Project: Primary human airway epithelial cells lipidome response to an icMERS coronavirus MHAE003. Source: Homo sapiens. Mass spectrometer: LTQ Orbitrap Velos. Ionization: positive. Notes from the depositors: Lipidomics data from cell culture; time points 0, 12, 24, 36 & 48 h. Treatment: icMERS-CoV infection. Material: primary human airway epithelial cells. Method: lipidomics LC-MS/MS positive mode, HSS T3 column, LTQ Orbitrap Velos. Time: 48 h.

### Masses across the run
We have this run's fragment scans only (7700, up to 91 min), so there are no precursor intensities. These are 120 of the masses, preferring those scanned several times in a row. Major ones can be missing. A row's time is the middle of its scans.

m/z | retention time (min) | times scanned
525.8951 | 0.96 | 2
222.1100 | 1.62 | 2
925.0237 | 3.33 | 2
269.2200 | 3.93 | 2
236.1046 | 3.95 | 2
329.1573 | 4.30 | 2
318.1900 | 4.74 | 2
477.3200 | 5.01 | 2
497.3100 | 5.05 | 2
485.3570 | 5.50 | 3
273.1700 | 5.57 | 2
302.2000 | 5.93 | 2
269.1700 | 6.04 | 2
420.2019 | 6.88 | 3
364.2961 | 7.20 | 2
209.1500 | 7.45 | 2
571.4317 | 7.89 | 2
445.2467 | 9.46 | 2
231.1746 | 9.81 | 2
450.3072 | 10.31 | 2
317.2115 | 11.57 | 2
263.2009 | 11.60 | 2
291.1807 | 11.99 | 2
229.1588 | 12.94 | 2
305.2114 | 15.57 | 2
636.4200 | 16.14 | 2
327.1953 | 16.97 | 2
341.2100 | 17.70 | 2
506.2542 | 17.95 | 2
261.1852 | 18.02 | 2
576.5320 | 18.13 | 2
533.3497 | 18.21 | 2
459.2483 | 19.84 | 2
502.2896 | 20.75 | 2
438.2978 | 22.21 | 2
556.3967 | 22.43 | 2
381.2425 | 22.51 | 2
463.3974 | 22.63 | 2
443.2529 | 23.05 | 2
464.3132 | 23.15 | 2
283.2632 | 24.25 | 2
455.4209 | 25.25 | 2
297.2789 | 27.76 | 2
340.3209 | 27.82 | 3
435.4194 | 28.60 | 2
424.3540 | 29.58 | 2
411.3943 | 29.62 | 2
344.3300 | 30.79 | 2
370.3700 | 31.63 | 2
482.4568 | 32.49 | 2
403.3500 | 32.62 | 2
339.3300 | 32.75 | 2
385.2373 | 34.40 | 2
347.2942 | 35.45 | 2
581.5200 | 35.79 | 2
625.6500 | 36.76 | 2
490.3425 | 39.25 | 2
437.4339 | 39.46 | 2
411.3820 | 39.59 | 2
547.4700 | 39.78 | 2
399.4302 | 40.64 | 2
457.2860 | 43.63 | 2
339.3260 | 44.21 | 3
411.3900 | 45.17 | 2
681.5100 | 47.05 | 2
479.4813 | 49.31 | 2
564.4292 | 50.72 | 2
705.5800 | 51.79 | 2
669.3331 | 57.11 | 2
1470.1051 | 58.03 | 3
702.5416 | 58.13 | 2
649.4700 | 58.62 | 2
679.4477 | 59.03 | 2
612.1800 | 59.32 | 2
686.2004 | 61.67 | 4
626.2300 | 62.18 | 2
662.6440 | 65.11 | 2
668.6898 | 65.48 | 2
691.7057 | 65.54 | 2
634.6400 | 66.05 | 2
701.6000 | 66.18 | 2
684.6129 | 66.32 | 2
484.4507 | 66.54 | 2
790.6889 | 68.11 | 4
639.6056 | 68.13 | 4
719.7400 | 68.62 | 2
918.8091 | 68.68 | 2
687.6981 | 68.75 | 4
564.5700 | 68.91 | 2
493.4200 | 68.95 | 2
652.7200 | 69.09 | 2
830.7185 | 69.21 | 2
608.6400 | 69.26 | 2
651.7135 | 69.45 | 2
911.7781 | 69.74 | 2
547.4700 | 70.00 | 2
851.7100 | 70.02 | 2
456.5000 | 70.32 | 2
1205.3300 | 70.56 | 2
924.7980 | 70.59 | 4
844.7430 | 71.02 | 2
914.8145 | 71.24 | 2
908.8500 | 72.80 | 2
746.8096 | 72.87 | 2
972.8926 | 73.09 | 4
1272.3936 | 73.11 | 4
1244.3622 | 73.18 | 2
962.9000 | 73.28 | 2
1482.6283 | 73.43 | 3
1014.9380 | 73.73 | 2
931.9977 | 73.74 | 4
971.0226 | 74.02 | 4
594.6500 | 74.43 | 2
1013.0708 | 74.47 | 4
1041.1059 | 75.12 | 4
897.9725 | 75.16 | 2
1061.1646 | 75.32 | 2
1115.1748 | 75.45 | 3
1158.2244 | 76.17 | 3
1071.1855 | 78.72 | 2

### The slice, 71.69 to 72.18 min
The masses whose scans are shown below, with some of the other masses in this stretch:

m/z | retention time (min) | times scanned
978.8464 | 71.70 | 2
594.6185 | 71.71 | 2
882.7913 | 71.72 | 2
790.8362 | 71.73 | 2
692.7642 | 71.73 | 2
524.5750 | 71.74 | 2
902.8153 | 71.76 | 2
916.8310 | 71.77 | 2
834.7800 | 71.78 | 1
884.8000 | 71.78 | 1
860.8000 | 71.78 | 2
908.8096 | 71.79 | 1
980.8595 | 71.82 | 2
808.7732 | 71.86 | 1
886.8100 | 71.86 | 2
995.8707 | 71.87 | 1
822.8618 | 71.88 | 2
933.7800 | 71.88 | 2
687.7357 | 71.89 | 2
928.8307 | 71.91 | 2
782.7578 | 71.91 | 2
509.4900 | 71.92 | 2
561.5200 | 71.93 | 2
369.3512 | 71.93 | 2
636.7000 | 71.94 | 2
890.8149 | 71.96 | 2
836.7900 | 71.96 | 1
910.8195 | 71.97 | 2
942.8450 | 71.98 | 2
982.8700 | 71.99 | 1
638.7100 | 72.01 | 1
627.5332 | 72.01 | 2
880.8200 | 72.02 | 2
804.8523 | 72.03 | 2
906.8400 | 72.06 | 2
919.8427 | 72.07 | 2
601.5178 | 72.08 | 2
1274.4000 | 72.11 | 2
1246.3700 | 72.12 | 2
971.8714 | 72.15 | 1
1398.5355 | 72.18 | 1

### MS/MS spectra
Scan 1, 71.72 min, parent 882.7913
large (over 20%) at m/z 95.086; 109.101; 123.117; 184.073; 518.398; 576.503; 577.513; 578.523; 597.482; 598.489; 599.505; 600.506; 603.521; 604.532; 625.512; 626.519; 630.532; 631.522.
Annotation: Fragments with one fitting formula: 123.117 C9H15+, 109.101 C8H13+, 95.086 C7H11+.

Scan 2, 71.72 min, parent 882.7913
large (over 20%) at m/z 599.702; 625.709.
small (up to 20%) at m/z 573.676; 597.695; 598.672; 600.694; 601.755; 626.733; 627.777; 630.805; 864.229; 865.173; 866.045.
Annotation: Tentative composition C57H104NO5+. This scan alone may not settle the call.

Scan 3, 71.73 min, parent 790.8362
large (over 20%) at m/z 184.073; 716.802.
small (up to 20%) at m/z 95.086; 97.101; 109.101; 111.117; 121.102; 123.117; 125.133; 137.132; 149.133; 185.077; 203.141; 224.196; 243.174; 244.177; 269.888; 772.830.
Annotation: Neutral losses: H2O to 772.830. Fragments with one fitting formula: 149.133 C11H17+, 125.133 C9H17+, 123.117 C9H15+, 121.102 C9H13+, 111.117 C8H15+, 109.101 C8H13+, 97.101 C7H13+, 95.086 C7H11+.

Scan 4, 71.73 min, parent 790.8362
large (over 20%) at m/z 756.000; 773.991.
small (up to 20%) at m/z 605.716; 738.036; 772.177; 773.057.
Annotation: Tentative composition C53H108NO2+. This scan alone may not settle the call. Some main peaks are unassigned, so the spectrum may be mixed.

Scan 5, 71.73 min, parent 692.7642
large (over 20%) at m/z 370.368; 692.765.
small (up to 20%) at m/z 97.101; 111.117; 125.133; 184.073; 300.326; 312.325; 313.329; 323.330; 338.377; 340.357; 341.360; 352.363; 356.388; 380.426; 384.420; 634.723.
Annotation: Likely inorganic or metal-containing ion. This scan alone may not settle the call.

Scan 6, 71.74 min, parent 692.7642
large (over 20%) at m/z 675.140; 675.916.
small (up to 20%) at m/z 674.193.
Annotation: Likely inorganic or metal-containing ion. This scan alone may not settle the call.

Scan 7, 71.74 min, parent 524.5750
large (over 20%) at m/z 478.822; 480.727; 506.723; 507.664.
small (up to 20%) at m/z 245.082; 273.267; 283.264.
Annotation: Ion formula C35H74NO+; adduct and structure open. This scan alone may not settle the call.

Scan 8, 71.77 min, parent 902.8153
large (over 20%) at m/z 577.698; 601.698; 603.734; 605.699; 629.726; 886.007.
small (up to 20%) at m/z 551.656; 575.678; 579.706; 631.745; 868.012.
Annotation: Ion formula C57H108NO6+; adduct and structure open.

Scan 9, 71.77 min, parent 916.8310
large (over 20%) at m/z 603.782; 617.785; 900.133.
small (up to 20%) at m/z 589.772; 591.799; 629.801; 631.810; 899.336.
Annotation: Tentative composition C58H110NO6+. This scan alone may not settle the call.

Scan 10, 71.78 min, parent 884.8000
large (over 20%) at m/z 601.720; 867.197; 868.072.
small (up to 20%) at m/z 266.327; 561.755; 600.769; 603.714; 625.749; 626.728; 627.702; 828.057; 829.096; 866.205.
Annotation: Tentative composition C57H106NO5+. This ion alone may not settle the call.

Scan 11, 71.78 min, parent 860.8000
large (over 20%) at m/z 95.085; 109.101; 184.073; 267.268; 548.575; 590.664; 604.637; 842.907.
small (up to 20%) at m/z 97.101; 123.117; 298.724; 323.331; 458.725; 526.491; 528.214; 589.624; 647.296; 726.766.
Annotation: Fragments with one fitting formula: 123.117 C9H15+, 109.101 C8H13+, 97.101 C7H13+, 95.085 C7H11+.

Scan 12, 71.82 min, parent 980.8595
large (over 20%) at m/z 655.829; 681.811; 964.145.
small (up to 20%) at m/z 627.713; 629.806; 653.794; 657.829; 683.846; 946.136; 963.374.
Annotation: Tentative composition C63H114NO6+. Some main peaks are unassigned, so the spectrum may be mixed.

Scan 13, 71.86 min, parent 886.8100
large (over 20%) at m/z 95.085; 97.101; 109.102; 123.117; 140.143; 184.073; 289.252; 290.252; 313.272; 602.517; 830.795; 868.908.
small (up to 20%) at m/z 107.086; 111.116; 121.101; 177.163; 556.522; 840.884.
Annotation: Fragments with one fitting formula: 140.143 C9H18N+, 123.117 C9H15+, 121.101 C9H13+, 111.116 C8H15+, 109.102 C8H13+, 107.086 C8H11+, 97.101 C7H13+, 95.085 C7H11+.

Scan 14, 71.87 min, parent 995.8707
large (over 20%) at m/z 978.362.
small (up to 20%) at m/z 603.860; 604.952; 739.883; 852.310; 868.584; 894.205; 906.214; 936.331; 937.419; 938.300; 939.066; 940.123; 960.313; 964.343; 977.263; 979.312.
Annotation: Tentative composition C63H115N2O6+. This ion alone may not settle the call.

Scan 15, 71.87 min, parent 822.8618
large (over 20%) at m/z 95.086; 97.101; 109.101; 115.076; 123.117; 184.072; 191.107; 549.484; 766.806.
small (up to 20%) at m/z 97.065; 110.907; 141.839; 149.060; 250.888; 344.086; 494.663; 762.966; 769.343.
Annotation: Fragments with one fitting formula: 123.117 C9H15+, 109.101 C8H13+, 97.101 C7H13+, 97.065 C6H9O+, 95.086 C7H11+.

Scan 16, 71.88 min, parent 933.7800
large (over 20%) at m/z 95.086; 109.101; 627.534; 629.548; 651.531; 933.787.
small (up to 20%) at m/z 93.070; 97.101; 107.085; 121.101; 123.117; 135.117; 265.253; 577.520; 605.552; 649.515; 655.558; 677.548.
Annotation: Tentative composition C59H106NaO6+. This ion alone may not settle the call.
Annotated peaks: 933.787 C59H106NaO6+ (precursor); 677.548 C43H74NaO4+; 649.515 C41H70NaO4+; 265.253 C18H33O+; 135.117 C10H15+; 123.117 C9H15+; 121.101 C9H13+; 109.101 C8H13+; 107.085 C8H11+; 97.101 C7H13+; 95.086 C7H11+; 93.070 C7H9+

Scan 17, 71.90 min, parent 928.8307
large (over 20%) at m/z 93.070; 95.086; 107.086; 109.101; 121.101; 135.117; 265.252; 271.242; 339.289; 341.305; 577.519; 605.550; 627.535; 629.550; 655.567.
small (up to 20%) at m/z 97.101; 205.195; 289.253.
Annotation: triacylglycerol; TG 56:4; C59H106O6; [M+NH4]+.
Annotated peaks: 655.567 C43H75O4+; 629.550 C41H73O4+; 627.535 C41H71O4+; 605.550 C39H73O4+; 577.519 C37H69O4+; 341.305 C21H41O3+; 339.289 C21H39O3+; 289.253 C20H33O+; 271.242 C20H31+; 265.252 C18H33O+; 205.195 C15H25+; 135.117 C10H15+; 121.101 C9H13+; 109.101 C8H13+; 107.086 C8H11+; 97.101 C7H13+; 95.086 C7H11+; 93.070 C7H9+

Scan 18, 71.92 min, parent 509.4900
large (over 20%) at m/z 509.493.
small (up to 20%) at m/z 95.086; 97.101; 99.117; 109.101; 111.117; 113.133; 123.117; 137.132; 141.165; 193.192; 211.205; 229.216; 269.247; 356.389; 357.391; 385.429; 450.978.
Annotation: Tentative composition C33H65O3+.
Annotated peaks: 509.493 C33H65O3+ (precursor); 269.247 C17H33O2+; 229.216 C14H29O2+; 211.205 C14H27O+; 141.165 C10H21+; 137.132 C10H17+; 123.117 C9H15+; 113.133 C8H17+; 111.117 C8H15+; 109.101 C8H13+; 99.117 C7H15+; 97.101 C7H13+; 95.086 C7H11+

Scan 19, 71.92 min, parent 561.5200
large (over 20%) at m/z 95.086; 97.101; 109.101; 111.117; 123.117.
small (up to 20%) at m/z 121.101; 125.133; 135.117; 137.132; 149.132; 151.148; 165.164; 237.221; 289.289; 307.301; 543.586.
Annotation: Tentative formulas, best first: C32H69N2O5+ 0.43; C37H69O3+ 0.14. Fragments with one fitting formula: 165.164 C12H21+, 151.148 C11H19+, 149.132 C11H17+, 137.132 C10H17+, 135.117 C10H15+, 125.133 C9H17+, 123.117 C9H15+, 121.101 C9H13+, 111.117 C8H15+, 109.101 C8H13+, 97.101 C7H13+, 95.086 C7H11+.

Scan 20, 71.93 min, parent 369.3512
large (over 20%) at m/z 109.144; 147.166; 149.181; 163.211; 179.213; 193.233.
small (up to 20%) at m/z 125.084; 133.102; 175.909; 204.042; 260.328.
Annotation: Ion formula C27H45+; adduct and structure open. This scan alone may not settle the call. Some main peaks are unassigned, so the spectrum may be mixed.

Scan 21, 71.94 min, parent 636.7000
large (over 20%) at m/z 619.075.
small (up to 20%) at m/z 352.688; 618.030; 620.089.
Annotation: Tentative composition C43H90NO+.

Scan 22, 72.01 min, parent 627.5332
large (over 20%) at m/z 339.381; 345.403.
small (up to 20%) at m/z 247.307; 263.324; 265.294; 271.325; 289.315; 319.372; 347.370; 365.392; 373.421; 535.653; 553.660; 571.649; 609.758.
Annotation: Ion formula C41H71O4+; adduct and structure open. This scan alone may not settle the call.

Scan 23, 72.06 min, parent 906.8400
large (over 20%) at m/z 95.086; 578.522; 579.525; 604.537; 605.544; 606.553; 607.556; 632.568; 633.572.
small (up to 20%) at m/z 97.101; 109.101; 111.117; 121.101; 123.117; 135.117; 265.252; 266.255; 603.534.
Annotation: Tentative composition C57H112NO6+. This scan alone may not settle the call.

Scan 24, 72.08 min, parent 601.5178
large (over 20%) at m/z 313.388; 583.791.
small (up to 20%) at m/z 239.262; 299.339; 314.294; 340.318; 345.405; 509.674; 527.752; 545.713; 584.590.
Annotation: Tentative composition C39H69O4+. This scan alone may not settle the call.

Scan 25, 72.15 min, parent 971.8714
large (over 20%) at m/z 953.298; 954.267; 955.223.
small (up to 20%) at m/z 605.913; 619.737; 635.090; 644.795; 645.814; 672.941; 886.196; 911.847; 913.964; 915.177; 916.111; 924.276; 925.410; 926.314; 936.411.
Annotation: Tentative composition C61H115N2O6+. This ion alone may not settle the call. Some main peaks are unassigned, so the spectrum may be mixed.

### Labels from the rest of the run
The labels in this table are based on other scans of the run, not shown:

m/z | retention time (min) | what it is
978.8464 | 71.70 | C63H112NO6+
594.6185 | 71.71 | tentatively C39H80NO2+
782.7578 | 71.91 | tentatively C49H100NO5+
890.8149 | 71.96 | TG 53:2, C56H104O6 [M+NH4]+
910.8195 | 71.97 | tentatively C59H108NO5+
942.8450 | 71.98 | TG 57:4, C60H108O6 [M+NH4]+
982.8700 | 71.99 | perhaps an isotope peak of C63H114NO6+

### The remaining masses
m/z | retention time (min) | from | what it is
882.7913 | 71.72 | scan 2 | tentatively C57H104NO5+
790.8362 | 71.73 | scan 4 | tentatively C53H108NO2+ (the spectrum may be mixed)
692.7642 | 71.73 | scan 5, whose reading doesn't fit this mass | not assigned
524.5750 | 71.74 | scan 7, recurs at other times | probably C35H74NO+ (perhaps background, or a peak's tail)
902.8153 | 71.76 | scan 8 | probably C57H108NO6+
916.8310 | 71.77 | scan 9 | tentatively C58H110NO6+
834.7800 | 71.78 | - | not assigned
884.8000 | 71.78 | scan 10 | tentatively C57H106NO5+
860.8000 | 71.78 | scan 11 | not assigned
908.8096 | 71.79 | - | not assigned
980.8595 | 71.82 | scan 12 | tentatively C63H114NO6+ (the spectrum may be mixed)
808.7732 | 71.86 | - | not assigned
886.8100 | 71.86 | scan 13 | not assigned
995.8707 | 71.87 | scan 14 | tentatively C63H115N2O6+
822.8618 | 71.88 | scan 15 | not assigned
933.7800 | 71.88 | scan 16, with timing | probably [M+Na]+ of the molecule that gives 928.8307 (TG 56:4)
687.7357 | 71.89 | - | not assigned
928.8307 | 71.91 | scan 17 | TG 56:4, C59H106O6 [M+NH4]+
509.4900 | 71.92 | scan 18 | tentatively C33H65O3+
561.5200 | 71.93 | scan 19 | not assigned
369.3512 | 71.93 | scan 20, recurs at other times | probably C27H45+ (the spectrum may be mixed) (perhaps background, or a peak's tail)
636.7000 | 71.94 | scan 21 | tentatively C43H90NO+
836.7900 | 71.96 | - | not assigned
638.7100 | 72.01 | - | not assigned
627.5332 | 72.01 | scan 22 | probably C41H71O4+
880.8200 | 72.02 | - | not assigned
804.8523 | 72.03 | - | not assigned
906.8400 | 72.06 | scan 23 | tentatively C57H112NO6+
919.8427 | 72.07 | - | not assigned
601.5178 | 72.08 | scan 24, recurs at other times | tentatively C39H69O4+ (perhaps background, or a peak's tail)
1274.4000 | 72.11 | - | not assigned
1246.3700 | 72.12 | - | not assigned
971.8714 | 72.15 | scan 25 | tentatively C61H115N2O6+ (the spectrum may be mixed)
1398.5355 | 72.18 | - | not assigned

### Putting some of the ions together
- At 71.91 min, 2 masses probably come from one molecule, TG 56:4 (C59H106O6): 928.8307 [M+NH4]+ and 933.7800 [M+Na]+.